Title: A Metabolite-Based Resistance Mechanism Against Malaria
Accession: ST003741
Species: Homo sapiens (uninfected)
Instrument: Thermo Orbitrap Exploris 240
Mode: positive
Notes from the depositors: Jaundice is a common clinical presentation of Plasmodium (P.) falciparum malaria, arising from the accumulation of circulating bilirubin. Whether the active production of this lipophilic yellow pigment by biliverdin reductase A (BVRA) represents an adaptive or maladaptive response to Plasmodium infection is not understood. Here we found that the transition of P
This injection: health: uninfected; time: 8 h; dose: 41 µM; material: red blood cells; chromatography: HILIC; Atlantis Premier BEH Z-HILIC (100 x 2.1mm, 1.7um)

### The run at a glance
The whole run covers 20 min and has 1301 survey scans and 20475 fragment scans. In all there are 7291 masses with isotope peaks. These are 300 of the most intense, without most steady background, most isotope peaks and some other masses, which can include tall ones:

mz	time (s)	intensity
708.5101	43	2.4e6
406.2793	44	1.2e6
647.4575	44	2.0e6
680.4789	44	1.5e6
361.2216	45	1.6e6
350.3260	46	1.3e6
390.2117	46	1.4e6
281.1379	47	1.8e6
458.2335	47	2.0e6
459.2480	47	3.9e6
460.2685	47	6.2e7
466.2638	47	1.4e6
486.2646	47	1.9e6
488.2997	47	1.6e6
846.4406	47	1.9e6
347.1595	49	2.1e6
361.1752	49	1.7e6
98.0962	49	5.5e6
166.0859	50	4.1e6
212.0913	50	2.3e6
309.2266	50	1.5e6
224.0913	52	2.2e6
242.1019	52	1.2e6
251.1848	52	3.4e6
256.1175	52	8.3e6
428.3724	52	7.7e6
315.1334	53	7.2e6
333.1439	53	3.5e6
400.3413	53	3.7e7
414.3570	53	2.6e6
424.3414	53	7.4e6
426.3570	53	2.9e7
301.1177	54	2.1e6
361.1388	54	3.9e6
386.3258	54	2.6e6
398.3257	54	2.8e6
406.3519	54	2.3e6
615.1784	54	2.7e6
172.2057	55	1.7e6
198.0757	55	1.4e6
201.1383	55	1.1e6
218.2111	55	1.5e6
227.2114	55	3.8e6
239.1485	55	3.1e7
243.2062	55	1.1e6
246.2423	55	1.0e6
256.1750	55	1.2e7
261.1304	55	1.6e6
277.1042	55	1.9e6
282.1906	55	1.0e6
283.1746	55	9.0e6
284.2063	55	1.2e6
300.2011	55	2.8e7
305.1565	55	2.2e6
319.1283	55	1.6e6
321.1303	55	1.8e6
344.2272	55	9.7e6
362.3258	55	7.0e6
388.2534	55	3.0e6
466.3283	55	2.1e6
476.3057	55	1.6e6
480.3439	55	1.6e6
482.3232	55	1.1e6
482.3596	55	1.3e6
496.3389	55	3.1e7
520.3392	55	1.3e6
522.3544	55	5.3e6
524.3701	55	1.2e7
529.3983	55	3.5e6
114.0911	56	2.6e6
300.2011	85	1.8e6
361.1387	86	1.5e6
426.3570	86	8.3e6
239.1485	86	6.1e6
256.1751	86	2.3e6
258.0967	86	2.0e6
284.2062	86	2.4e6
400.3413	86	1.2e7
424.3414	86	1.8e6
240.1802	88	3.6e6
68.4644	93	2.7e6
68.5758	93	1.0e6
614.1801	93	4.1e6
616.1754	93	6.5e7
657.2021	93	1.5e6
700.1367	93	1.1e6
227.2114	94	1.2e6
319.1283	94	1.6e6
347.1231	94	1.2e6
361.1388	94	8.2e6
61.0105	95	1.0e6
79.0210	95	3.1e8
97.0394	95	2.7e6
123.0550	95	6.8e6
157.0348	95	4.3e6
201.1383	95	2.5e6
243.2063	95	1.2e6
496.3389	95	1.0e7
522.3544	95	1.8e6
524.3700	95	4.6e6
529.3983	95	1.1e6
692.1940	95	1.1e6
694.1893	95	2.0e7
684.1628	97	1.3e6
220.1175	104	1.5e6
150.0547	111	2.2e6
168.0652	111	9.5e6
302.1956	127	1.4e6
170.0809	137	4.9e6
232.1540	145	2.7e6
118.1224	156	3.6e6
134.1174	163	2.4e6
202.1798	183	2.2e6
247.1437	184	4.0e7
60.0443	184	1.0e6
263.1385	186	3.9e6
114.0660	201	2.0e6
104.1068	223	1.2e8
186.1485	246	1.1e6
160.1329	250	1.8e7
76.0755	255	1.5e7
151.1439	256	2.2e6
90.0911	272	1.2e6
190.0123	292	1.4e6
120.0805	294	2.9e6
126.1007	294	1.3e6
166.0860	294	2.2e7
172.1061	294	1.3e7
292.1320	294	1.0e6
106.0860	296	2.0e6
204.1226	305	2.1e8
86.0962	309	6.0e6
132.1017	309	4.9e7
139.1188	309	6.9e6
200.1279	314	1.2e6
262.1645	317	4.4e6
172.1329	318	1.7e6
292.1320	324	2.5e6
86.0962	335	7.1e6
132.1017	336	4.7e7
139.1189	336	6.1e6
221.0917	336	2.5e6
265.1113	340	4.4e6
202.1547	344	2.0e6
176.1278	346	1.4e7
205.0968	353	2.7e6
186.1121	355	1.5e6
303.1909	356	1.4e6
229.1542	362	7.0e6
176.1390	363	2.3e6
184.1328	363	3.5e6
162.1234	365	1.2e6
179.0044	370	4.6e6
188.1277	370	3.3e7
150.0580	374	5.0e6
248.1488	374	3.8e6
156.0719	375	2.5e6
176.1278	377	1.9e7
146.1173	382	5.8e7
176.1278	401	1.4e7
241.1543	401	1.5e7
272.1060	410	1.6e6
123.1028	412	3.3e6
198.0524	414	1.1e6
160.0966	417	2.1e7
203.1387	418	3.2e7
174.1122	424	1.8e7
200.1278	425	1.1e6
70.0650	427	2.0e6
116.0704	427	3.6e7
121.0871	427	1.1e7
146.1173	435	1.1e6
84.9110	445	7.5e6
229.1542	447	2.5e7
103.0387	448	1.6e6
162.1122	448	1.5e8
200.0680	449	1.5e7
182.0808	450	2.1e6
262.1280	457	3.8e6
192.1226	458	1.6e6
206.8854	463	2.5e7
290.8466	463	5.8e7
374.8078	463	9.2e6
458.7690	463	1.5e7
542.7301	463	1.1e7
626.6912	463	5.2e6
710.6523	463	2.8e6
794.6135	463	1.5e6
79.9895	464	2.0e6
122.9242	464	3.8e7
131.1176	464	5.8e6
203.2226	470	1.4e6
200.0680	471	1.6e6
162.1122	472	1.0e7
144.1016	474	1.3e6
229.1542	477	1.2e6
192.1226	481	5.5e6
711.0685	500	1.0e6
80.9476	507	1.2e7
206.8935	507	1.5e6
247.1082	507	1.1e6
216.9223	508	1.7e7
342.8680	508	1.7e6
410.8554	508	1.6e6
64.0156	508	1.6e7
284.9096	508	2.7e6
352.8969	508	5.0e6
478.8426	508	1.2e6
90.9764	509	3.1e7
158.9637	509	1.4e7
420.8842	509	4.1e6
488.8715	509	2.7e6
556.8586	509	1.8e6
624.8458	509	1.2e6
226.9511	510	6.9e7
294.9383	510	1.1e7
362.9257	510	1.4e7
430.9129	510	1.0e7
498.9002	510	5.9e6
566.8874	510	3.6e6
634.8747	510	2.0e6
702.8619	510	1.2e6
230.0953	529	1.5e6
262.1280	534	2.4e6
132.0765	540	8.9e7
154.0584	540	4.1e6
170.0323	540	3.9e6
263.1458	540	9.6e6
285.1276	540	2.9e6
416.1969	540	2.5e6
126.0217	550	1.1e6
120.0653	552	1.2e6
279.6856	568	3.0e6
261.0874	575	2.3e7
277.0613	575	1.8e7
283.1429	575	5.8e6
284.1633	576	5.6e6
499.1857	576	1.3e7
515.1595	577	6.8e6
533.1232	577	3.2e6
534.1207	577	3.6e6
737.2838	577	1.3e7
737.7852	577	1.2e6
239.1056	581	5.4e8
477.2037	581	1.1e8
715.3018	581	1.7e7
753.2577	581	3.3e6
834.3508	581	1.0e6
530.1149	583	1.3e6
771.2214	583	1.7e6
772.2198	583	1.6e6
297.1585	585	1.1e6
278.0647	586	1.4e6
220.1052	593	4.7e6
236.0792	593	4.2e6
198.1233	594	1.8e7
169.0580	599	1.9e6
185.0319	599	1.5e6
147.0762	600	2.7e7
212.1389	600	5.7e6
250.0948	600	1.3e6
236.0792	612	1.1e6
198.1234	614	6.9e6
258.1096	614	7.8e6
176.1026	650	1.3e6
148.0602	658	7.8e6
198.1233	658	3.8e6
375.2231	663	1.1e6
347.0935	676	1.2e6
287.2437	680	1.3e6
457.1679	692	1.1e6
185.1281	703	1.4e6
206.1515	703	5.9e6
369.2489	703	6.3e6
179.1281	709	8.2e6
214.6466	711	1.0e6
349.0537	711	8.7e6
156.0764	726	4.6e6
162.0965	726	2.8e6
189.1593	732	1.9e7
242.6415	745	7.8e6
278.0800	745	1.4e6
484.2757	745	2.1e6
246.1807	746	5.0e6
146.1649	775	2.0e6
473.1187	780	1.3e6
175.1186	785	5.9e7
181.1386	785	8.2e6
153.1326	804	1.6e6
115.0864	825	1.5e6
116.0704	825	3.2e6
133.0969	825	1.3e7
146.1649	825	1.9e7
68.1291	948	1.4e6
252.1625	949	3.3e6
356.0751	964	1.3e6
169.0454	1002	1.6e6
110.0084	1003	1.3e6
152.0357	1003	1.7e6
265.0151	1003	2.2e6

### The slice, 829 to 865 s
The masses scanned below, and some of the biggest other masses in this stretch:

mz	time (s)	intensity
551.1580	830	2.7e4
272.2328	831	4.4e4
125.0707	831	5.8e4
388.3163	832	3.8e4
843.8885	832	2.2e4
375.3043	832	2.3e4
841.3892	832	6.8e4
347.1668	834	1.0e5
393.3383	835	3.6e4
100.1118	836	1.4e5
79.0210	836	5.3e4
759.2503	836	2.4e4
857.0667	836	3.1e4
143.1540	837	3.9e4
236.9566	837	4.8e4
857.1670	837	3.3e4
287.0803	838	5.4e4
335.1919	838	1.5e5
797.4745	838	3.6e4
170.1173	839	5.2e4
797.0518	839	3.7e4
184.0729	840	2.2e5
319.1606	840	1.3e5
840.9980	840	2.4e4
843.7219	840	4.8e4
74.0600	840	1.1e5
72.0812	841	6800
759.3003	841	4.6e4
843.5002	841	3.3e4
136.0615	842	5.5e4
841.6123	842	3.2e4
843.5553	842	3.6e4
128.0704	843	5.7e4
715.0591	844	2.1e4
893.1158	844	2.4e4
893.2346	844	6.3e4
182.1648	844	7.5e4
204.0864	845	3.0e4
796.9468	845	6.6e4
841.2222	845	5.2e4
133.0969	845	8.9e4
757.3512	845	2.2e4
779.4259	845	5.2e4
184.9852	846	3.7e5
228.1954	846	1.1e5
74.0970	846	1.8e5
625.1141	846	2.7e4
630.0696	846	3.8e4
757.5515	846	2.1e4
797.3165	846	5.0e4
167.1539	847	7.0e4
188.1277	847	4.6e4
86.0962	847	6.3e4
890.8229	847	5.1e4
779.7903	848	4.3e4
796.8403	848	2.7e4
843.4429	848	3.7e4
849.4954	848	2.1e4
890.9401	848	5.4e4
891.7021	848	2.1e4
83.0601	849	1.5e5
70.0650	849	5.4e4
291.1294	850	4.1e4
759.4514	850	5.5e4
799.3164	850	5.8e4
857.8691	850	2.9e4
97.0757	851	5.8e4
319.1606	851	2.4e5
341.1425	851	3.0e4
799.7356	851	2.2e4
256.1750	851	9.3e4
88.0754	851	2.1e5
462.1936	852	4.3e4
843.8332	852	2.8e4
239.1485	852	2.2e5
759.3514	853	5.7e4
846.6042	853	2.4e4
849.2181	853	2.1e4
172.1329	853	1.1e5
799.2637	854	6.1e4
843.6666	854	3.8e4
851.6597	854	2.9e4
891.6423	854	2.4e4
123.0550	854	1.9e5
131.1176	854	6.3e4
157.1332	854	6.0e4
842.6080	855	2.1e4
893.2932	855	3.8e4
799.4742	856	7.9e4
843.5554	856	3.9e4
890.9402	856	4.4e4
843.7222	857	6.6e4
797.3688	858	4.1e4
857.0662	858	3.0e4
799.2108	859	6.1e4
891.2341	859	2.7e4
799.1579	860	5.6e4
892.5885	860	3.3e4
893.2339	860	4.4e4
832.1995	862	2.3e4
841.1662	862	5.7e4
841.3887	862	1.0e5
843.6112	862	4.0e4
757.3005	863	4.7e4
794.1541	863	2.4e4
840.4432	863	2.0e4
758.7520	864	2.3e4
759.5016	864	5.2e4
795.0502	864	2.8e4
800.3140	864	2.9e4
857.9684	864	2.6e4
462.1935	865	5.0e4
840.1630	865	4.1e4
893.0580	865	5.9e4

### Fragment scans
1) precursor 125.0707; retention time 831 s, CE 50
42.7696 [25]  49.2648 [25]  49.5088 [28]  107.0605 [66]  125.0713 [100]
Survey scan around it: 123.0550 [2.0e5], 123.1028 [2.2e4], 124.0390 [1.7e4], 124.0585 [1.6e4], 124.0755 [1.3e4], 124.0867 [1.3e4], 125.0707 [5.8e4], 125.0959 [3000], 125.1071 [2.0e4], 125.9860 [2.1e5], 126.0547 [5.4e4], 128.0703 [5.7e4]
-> The ion is C6H9N2O+. A better scan would help confirm this.

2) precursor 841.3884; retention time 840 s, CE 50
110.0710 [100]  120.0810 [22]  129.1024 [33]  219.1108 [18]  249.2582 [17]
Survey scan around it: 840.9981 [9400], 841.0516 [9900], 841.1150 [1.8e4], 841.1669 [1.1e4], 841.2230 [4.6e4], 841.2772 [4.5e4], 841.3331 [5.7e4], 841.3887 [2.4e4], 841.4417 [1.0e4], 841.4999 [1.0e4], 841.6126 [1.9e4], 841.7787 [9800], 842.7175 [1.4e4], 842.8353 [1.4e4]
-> No formula scored well. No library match. The spectrum may be mixed.

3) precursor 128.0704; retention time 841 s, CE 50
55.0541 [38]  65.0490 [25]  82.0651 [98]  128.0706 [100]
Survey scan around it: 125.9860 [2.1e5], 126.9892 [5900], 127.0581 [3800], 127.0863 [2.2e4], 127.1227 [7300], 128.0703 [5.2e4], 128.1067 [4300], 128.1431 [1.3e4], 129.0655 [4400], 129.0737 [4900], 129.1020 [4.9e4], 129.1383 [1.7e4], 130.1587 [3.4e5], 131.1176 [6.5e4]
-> Ion C6H10NO2+, likely [M+H]+ of C6H9NO2; structure open.
Peak formulas, by exact mass:
  m/z 55.0541 C4H7+
  m/z 82.0651 C5H8N+
  m/z 128.0706 precursor
Possible structures for C6H9NO2 [M+H]+ (probability):
  4-Methylene-proline, C=C1CNC(C(=O)O)C1, p=16%
  2,3,4,5-tetrahydropyridine-2-carboxylic acid, O=C(O)C1CCCC=N1, p=10%
  4-methyl-2-pyrroline-5-carboxylic acid, CC1C=CNC1C(=O)O, p=3%
  not listed, p=71%

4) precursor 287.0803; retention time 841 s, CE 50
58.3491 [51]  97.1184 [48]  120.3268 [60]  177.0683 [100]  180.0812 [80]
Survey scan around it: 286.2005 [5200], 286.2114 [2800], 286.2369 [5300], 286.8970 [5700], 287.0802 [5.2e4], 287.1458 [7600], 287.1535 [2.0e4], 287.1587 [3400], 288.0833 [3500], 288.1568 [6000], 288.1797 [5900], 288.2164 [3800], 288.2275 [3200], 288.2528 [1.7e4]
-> Tentative composition C9H21O6P2+. A better scan would help confirm this.

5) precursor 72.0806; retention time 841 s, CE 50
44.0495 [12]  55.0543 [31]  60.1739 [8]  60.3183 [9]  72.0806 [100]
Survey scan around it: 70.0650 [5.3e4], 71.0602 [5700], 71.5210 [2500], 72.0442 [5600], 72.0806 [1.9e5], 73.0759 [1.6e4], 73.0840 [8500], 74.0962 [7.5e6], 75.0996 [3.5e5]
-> Ion C4H10N+, likely [M+H]+ of C4H9N; structure open.
Peak formulas, by exact mass:
  m/z 44.0495 C2H6N+
  m/z 55.0543 C4H7+
  m/z 72.0806 precursor
Possible structures (probability):
  Pyrrolidine, C1CCNC1 as [M+H]+, p=22%
  1-aminobutan-2-ol, CCC(O)CN as [M+H-H2O]+, p=3%
  not listed, p=75%

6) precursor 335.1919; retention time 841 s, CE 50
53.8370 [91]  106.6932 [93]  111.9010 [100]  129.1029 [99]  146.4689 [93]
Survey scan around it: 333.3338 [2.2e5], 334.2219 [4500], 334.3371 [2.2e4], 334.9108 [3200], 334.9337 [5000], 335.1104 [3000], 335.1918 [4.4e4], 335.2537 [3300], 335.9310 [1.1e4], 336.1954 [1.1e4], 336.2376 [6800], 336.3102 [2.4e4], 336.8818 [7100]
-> The ion is C13H27N4O6+. A better scan would help confirm this. Some main peaks are unassigned, so the spectrum may be mixed.

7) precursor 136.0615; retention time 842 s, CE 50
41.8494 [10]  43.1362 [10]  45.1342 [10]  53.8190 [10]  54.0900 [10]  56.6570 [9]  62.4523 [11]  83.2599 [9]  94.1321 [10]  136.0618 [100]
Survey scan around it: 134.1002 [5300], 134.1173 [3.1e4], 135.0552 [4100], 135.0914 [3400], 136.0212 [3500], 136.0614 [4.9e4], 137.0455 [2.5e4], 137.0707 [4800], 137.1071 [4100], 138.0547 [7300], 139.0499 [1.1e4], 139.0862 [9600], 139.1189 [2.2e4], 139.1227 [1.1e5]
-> The ion is C5H6N5+. A better scan would help confirm this.

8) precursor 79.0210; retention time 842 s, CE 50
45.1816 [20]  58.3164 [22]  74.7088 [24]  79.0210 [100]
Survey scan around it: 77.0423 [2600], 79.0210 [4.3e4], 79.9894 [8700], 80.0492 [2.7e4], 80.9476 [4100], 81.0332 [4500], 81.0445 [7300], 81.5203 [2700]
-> The ion is C2H7OS+. A better scan would help confirm this.

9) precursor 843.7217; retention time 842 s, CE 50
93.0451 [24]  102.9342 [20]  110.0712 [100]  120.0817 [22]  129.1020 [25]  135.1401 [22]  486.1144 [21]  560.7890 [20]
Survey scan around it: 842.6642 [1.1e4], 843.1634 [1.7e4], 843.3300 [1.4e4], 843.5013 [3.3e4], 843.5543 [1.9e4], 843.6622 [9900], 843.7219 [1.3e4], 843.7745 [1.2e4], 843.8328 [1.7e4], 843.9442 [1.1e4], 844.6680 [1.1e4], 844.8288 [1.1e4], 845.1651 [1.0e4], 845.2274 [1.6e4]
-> No formula scored well. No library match. The spectrum may be mixed.

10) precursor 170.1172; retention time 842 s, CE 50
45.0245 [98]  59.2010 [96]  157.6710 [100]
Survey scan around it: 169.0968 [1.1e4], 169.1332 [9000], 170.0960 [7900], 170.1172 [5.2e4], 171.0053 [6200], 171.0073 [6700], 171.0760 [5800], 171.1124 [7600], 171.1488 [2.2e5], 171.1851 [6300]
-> The ion is C9H16NO2+. A better scan would help confirm this. Some main peaks are unassigned, so the spectrum may be mixed.

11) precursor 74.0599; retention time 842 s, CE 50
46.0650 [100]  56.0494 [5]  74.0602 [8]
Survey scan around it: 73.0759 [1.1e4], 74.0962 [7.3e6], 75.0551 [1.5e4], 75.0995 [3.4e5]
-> [M+H]+ of C3H7NO; best candidate, uncertain: Dimethylformamide, CN(C)C=O. The spectrum may be mixed.
Peak formulas, by exact mass:
  m/z 46.0650 C2H8N+
  m/z 56.0494 C3H6N+
  m/z 74.0602 precursor
Possible structures for C3H7NO [M+H]+ (probability):
  Dimethylformamide, CN(C)C=O, p=53%
  N-Methylacetamide, CNC(C)=O, p=13%
  Aminoacetone, CC(=O)CN, p=4%
  Propanamide, CCC(N)=O, p=3%
  not listed, p=27%

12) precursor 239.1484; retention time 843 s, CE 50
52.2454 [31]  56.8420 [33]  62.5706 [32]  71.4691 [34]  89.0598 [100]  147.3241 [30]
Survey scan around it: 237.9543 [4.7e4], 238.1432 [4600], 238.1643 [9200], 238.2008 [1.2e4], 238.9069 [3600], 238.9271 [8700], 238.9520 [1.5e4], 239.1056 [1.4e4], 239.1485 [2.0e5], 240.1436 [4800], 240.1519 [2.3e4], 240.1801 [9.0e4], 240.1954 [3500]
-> The ion is C10H23O6+. A better scan would help confirm this. Some main peaks are unassigned, so the spectrum may be mixed.

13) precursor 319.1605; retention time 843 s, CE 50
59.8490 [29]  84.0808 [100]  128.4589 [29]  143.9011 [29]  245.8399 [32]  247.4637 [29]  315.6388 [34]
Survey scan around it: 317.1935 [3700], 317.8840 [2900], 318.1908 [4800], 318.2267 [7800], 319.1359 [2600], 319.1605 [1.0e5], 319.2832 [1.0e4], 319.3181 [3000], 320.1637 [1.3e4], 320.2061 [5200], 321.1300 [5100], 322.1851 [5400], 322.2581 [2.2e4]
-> The ion is C12H23N4O6+. A better scan would help confirm this. Some main peaks are unassigned, so the spectrum may be mixed.

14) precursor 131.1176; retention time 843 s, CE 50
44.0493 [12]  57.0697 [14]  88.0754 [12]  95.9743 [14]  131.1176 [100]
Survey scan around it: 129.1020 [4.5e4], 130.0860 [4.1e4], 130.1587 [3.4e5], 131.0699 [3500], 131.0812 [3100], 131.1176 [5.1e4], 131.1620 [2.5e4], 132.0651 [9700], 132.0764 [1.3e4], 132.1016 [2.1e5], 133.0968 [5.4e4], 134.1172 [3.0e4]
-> Ion C6H15N2O+, likely [M+H]+ of C6H14N2O; structure open.
Peak formulas, by exact mass:
  m/z 44.0493 C2H6N+
  m/z 57.0697 C4H9+
  m/z 88.0754 C4H10NO+
  m/z 131.1176 precursor
Possible structures for C6H14N2O [M+H]+ (probability):
  2-[(2-methylpropan-2-yl)oxy]ethene-1,1-diamine, CC(C)(C)OC=C(N)N, p=13%
  not listed, p=87%

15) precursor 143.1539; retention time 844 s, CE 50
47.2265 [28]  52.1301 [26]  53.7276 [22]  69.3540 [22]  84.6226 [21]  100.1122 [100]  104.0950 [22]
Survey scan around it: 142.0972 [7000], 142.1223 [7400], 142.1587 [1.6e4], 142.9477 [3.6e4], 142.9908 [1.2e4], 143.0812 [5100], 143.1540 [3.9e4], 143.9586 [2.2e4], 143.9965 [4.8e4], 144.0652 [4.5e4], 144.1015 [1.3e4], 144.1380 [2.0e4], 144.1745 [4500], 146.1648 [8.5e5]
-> The ion is C8H19N2+. A better scan would help confirm this. Some main peaks are unassigned, so the spectrum may be mixed. The spectrum may be mixed.

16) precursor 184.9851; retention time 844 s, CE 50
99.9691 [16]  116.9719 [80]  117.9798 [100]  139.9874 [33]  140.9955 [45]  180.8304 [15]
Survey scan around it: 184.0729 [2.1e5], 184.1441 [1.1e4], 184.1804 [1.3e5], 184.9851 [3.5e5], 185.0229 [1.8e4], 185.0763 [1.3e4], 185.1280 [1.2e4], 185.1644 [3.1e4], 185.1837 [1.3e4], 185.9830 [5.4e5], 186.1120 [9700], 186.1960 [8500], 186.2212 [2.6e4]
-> Likely inorganic or metal-containing ion.

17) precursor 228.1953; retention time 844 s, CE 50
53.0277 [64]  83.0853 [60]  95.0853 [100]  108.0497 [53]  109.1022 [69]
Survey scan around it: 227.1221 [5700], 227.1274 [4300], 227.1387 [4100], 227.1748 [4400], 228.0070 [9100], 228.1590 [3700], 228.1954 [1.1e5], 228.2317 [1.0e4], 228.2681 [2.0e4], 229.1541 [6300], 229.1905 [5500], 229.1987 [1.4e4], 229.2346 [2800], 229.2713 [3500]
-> The ion is C13H26NO2+.

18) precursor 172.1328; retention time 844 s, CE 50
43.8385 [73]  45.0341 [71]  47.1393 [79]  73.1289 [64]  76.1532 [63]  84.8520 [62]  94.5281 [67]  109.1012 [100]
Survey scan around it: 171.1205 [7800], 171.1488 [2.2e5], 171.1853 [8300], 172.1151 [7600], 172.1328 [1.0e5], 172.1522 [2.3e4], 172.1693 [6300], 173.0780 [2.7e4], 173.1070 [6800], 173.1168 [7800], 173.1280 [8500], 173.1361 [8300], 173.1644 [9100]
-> The ion is C9H18NO2+. A better scan would help confirm this. Some main peaks are unassigned, so the spectrum may be mixed.

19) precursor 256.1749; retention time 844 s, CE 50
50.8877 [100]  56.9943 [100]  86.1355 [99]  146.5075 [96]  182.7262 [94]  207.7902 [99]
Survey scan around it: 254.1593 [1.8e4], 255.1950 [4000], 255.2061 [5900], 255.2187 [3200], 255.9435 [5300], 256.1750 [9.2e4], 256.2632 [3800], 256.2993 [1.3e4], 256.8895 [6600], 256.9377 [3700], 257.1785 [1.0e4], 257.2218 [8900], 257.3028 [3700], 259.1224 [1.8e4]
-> Tentative composition C10H26NO6+. This ion alone may not settle the call. Some main peaks are unassigned, so the spectrum may be mixed.

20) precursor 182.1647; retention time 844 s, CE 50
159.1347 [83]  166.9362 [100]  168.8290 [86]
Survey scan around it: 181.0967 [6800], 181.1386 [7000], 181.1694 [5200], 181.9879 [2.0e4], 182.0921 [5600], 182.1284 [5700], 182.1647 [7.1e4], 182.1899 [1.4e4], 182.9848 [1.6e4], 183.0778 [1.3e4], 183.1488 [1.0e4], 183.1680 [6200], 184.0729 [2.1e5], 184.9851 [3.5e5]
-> Tentative composition C10H20N3+. A better scan would help confirm this. Some main peaks are unassigned, so the spectrum may be mixed.

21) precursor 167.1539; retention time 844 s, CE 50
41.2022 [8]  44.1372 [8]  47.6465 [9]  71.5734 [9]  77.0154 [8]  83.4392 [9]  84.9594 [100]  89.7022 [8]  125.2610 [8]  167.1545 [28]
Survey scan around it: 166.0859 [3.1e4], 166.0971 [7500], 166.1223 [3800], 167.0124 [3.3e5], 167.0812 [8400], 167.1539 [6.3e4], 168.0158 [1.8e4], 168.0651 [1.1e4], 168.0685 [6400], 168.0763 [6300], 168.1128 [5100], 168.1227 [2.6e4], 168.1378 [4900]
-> Likely inorganic or metal-containing ion. A better scan would help confirm this. The spectrum may be mixed.

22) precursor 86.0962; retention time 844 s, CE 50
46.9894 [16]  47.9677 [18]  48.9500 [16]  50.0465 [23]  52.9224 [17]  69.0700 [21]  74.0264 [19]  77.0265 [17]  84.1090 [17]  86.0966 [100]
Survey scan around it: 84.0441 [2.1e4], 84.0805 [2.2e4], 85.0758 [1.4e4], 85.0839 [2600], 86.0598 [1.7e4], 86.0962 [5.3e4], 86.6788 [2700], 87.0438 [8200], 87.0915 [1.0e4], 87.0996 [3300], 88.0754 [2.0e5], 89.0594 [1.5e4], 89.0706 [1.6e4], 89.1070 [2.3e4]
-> The ion is C5H12N+. A better scan would help confirm this. Some main peaks are unassigned, so the spectrum may be mixed.

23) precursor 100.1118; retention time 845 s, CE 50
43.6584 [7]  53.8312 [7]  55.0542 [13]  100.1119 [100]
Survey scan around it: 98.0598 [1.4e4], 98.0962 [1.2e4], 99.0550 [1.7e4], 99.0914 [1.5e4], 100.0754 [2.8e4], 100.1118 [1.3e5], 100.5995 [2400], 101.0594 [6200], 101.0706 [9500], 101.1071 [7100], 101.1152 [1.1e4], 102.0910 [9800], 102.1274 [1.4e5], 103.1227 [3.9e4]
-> The ion is C6H14N+. A better scan would help confirm this.

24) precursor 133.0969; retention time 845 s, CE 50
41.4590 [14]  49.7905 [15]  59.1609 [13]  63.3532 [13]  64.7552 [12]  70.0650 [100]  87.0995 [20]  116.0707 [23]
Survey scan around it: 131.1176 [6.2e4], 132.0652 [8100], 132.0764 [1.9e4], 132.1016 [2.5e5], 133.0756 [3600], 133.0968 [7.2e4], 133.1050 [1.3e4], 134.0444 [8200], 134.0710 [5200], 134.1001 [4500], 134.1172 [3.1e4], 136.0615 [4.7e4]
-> [M+H]+ of C5H12N2O2, probably Ornithine, NCCCC(N)C(=O)O. Class: Carboxylic acids and derivatives.
Peak formulas, by exact mass:
  m/z 70.0650 C4H8N+
  m/z 116.0707 C5H10NO2+
Possible structures for C5H12N2O2 [M+H]+ (probability):
  Ornithine, NCCCC(N)C(=O)O, p=82%
  not listed, p=18%

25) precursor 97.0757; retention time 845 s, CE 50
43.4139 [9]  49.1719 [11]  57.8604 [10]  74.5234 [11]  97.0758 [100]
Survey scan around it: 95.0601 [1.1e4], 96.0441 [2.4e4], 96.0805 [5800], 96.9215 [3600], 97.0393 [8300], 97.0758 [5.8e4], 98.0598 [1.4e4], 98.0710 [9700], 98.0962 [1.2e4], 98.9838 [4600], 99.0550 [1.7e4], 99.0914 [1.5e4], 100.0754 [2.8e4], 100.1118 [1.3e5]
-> The ion is C5H9N2+. A better scan would help confirm this.

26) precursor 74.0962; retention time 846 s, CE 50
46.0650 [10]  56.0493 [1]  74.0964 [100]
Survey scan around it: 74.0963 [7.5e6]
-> The ion is C4H12N+. Class: Organonitrogen compounds. May be an in-source fragment.
Peak formulas, by exact mass:
  m/z 46.0650 C2H8N+
  m/z 74.0964 precursor

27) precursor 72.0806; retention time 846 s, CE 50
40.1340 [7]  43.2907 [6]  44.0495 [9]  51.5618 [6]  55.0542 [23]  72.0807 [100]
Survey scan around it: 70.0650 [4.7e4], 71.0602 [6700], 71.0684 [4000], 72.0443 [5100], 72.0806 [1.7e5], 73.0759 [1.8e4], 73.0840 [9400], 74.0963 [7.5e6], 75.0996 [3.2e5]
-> Ion C4H10N+, likely [M+H]+ of C4H9N; structure open.
Peak formulas, by exact mass:
  m/z 44.0495 C2H6N+
  m/z 55.0542 C4H7+
  m/z 72.0807 precursor
Possible structures (probability):
  Pyrrolidine, C1CCNC1 as [M+H]+, p=22%
  1-aminobutan-2-ol, CCC(O)CN as [M+H-H2O]+, p=3%
  not listed, p=75%

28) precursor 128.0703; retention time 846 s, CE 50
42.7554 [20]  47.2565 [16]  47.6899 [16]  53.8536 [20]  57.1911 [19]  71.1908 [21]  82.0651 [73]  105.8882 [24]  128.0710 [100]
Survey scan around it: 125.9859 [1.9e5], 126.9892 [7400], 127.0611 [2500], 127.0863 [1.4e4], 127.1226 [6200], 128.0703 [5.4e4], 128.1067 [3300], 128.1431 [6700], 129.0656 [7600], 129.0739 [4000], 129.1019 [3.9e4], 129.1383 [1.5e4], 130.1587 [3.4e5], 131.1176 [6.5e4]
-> The ion is C6H10NO2+. A better scan would help confirm this.

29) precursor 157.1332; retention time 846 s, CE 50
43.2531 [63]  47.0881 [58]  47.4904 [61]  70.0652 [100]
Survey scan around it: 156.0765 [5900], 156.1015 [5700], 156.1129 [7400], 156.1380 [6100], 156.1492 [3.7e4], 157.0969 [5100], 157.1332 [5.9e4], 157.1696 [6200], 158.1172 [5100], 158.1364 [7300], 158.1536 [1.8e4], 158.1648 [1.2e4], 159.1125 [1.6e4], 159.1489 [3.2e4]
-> The ion is C8H17N2O+. A better scan would help confirm this. Some main peaks are unassigned, so the spectrum may be mixed.

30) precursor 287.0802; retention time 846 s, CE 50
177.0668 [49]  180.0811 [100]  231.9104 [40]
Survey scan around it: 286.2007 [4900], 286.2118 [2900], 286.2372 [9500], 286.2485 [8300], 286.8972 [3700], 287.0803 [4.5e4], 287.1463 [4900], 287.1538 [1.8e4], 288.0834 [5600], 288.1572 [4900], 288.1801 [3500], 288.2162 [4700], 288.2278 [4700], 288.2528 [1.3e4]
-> Tentative composition C9H21O6P2+. A better scan would help confirm this.

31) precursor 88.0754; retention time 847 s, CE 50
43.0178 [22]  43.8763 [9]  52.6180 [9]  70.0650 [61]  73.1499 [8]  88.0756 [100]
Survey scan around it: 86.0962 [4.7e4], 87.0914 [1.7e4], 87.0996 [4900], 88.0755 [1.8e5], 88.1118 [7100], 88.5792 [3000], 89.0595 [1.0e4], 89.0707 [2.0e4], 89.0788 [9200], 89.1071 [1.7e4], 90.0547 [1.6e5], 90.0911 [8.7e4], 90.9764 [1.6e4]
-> Ion C4H10NO+, likely [M+H]+ of C4H9NO; structure open.
Peak formulas, by exact mass:
  m/z 43.0178 C2H3O+
  m/z 70.0650 C4H8N+
  m/z 88.0756 precursor
Possible structures for C4H9NO [M+H]+ (probability):
  Dimethylacetamide, CC(=O)N(C)C, p=12%
  3-aminobutan-2-one, CC(=O)C(C)N, p=7%
  pyrrolidin-3-ol, OC1CCNC1, p=4%
  2-(1-Aziridinyl)ethanol, OCCN1CC1, p=3%
  not listed, p=74%

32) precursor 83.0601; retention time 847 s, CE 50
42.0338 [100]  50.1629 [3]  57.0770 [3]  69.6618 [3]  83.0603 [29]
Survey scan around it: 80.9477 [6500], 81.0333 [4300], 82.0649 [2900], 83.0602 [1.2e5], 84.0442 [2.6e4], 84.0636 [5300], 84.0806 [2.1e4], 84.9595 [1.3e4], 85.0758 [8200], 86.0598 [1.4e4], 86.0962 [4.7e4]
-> The ion is C4H7N2+. A better scan would help confirm this.
Peak formulas, by exact mass:
  m/z 42.0338 C2H4N+
  m/z 83.0603 precursor

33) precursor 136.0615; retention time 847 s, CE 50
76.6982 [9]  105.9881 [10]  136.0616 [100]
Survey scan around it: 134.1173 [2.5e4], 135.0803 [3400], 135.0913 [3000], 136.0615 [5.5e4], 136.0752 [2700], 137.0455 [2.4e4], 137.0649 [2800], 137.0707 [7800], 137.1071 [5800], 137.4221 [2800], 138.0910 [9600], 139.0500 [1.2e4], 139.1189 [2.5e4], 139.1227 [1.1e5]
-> The ion is C5H6N5+. A better scan would help confirm this.

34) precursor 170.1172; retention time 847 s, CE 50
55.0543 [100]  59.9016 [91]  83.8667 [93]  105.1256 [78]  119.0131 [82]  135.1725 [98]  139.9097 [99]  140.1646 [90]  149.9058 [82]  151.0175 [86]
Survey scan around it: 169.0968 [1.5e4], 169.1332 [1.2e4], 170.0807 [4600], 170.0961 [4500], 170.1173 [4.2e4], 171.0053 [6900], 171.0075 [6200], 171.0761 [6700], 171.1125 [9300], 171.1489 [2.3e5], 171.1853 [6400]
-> Tentative composition C9H16NO2+. Some main peaks are unassigned, so the spectrum may be mixed.

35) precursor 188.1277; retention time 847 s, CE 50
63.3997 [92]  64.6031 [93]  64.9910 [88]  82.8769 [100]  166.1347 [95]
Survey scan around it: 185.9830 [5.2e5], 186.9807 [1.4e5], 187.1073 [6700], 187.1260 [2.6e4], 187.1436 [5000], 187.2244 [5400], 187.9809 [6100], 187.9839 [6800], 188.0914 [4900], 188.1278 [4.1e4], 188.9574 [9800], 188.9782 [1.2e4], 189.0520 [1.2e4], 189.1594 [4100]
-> Tentative composition C9H18NO3+. Some main peaks are unassigned, so the spectrum may be mixed.

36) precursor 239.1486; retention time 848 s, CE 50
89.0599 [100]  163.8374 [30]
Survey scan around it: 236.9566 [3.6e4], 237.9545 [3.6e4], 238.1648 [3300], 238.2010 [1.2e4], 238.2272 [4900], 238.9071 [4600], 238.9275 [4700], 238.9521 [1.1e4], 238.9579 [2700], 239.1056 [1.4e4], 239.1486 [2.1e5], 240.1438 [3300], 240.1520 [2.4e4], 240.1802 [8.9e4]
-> The ion is C10H23O6+. A better scan would help confirm this.
Peak formulas, by exact mass:
  m/z 89.0599 C4H9O2+
Possible structures for C10H22O6 [M+H]+ (probability):
  pentaethylene glycol, OCCOCCOCCOCCOCCO, p=27%
  not listed, p=73%

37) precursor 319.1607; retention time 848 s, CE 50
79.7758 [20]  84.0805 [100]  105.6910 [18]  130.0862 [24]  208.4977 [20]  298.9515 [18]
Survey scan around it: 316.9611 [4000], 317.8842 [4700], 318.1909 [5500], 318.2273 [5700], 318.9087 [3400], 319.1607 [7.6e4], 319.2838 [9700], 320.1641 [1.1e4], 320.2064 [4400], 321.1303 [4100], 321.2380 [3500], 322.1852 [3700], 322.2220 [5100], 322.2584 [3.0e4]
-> Ion C12H23N4O6+, likely [M+H]+ of C12H22N4O6; structure open. A better scan would help confirm this.
Peak formulas, by exact mass:
  m/z 84.0805 C5H10N+
  m/z 130.0862 C6H12NO2+
Possible structures for C12H22N4O6 [M+H]+ (probability):
  glycylaspartyllysine, NCCCCC(NC(=O)C(CC(=O)O)NC(=O)CN)C(=O)O, p=8%
  aspartylglycyllysine, NCCCCC(NC(=O)CNC(=O)C(N)CC(=O)O)C(=O)O, p=4%
  not listed, p=88%

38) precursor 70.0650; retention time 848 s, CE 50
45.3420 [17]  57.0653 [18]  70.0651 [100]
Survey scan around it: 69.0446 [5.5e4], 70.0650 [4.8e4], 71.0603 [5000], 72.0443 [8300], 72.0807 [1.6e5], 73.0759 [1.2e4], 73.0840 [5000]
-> The ion is C4H8N+. May be an in-source fragment.

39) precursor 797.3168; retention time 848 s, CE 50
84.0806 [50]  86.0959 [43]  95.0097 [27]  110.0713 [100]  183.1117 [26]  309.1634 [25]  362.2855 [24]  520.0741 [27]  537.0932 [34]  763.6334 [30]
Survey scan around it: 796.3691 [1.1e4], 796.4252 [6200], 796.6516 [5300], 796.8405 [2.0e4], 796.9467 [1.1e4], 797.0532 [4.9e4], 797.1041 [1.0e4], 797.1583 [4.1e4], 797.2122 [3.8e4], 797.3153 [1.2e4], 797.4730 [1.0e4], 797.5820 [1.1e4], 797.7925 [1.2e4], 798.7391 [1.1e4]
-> No formula scored well. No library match. The spectrum may be mixed.

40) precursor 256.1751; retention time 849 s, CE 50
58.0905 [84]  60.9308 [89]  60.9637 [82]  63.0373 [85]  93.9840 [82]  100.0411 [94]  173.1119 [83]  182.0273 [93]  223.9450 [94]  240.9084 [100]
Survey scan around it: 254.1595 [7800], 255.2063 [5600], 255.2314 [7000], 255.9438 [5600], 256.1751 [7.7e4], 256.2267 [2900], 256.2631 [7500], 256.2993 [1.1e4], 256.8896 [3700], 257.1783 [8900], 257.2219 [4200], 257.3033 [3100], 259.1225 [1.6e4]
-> The ion is C10H26NO6+. This ion alone may not settle the call. Some main peaks are unassigned, so the spectrum may be mixed.

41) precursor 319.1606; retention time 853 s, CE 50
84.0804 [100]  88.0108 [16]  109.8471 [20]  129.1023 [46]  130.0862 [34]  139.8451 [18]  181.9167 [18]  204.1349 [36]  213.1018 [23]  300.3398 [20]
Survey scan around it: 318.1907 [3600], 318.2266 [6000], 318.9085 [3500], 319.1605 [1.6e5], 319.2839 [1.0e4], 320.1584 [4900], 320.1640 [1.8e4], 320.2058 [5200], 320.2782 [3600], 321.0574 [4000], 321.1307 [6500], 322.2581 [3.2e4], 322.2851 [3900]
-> Ion C12H23N4O6+, likely [M+H]+ of C12H22N4O6; structure open.
Peak formulas, by exact mass:
  m/z 84.0804 C5H10N+
  m/z 129.1023 C6H13N2O+
  m/z 130.0862 C6H12NO2+
  m/z 204.1349 C8H18N3O3+
Possible structures for C12H22N4O6 [M+H]+ (probability):
  aspartylglycyllysine, NCCCCC(NC(=O)CNC(=O)C(N)CC(=O)O)C(=O)O, p=48%
  not listed, p=52%

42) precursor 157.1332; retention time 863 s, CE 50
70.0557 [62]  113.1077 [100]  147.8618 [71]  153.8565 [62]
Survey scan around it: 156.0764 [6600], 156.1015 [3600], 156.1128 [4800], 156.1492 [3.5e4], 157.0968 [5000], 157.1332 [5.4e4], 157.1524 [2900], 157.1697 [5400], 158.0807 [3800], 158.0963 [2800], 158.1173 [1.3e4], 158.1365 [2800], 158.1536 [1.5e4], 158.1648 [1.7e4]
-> Tentative composition C8H17N2O+. Some main peaks are unassigned, so the spectrum may be mixed.

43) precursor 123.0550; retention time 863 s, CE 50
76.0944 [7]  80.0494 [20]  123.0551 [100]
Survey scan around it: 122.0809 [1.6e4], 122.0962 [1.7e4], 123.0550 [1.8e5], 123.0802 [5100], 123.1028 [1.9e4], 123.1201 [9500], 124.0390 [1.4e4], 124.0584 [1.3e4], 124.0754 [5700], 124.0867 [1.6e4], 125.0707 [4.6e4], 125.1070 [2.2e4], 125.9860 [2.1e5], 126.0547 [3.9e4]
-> Ion C6H7N2O+, likely [M+H]+ of C6H6N2O; structure open. A better scan would help confirm this.
Peak formulas, by exact mass:
  m/z 80.0494 C5H6N+
  m/z 123.0551 precursor
Possible structures for C6H6N2O [M+H]+ (probability):
  Nicotinamide, NC(=O)c1cccnc1, p=45%
  Isonicotinamide, NC(=O)c1ccncc1, p=13%
  not listed, p=42%

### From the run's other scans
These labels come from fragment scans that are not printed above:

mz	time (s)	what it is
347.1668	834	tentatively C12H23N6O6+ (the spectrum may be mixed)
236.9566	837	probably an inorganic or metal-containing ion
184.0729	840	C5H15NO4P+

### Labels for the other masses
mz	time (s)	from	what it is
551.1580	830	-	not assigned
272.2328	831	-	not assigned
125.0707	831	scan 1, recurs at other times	probably C6H9N2O+ (perhaps background, or a peak's tail)
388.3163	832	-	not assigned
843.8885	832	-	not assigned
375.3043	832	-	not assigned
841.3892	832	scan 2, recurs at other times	not assigned (perhaps background, or a peak's tail)
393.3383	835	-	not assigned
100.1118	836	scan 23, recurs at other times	probably C6H14N+ (perhaps background, or a peak's tail)
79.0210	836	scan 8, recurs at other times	probably C2H7OS+ (perhaps background, or a peak's tail)
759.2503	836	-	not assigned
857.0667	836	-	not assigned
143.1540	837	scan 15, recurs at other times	probably C8H19N2+ (the spectrum may be mixed) (perhaps background, or a peak's tail)
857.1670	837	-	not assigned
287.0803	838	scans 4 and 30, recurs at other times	tentatively C9H21O6P2+ (perhaps background, or a peak's tail)
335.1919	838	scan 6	probably C13H27N4O6+ (the spectrum may be mixed)
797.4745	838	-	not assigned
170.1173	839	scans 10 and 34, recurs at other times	probably C9H16NO2+ (the spectrum may be mixed) (perhaps background, or a peak's tail)
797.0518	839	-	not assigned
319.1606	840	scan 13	probably C12H23N4O6+ (the spectrum may be mixed)
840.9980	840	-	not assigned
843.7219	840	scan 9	not assigned
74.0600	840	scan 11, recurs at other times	tentatively Dimethylformamide, C3H7NO [M+H]+ (the spectrum may be mixed), usually a lab contaminant (perhaps background, or a peak's tail)
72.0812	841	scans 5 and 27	probably C4H9N [M+H]+
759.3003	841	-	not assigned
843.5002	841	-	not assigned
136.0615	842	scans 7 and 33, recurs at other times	probably C5H6N5+ (perhaps background, or a peak's tail)
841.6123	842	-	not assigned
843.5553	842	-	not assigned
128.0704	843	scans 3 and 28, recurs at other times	probably C6H9NO2 [M+H]+ (perhaps background, or a peak's tail)
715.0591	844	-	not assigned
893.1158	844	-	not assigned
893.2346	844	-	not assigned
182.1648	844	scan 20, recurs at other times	tentatively C10H20N3+ (the spectrum may be mixed) (perhaps background, or a peak's tail)
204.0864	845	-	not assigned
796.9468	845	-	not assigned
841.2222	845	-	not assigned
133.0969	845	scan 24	likely Ornithine, C5H12N2O2 [M+H]+
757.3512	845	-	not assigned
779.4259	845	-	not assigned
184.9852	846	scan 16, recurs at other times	probably an inorganic or metal-containing ion (perhaps background, or a peak's tail)
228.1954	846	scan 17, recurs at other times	probably C13H26NO2+ (perhaps background, or a peak's tail)
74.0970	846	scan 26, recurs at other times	C4H12N+ (perhaps background, or a peak's tail)
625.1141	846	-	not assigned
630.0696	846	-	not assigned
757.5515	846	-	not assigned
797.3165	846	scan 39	not assigned
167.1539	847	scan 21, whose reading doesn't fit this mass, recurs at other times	not assigned (perhaps background, or a peak's tail)
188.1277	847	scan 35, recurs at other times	tentatively C9H18NO3+ (the spectrum may be mixed) (perhaps background, or a peak's tail)
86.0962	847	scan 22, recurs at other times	probably C5H12N+ (the spectrum may be mixed) (perhaps background, or a peak's tail)
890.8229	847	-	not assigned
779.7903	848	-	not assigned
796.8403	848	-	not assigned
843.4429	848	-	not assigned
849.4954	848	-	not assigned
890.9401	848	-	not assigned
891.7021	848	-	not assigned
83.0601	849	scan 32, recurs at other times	probably C4H7N2+ (perhaps background, or a peak's tail)
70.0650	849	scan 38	probably C4H8N+
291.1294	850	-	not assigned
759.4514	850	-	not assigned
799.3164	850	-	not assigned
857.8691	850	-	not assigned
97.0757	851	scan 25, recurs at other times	probably C5H9N2+ (perhaps background, or a peak's tail)
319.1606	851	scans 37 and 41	probably C12H22N4O6 [M+H]+
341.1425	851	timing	probably [M+Na]+ of the molecule that gives 319.1606 (C12H22N4O6)
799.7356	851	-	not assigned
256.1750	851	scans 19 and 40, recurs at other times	tentatively C10H26NO6+ (the spectrum may be mixed) (perhaps background, or a peak's tail)
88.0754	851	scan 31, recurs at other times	probably C4H9NO [M+H]+ (perhaps background, or a peak's tail)
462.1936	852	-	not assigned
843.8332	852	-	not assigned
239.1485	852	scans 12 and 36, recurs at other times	probably C10H23O6+ (the spectrum may be mixed) (perhaps background, or a peak's tail)
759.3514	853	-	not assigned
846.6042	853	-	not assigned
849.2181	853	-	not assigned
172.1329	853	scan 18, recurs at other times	probably C9H18NO2+ (the spectrum may be mixed) (perhaps background, or a peak's tail)
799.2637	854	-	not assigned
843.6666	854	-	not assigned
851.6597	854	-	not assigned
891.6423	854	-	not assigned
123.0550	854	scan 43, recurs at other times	probably C6H6N2O [M+H]+ (perhaps background, or a peak's tail)
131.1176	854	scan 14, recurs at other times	probably C6H14N2O [M+H]+ (perhaps background, or a peak's tail)
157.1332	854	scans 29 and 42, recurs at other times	probably C8H17N2O+ (the spectrum may be mixed) (perhaps background, or a peak's tail)
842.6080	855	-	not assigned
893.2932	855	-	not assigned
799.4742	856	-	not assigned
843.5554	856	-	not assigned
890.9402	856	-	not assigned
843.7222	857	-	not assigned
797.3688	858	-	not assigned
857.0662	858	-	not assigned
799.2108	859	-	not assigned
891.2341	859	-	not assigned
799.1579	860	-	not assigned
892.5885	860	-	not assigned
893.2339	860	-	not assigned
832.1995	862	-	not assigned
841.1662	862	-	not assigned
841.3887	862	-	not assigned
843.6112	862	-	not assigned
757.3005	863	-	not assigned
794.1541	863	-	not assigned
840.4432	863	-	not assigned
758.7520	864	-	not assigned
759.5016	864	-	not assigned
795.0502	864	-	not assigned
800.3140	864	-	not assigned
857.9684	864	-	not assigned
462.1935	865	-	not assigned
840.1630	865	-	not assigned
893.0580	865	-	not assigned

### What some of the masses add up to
- At 851 s, 2 masses probably come from one molecule, C12H22N4O6: 319.1606 [M+H]+ and 341.1425 [M+Na]+.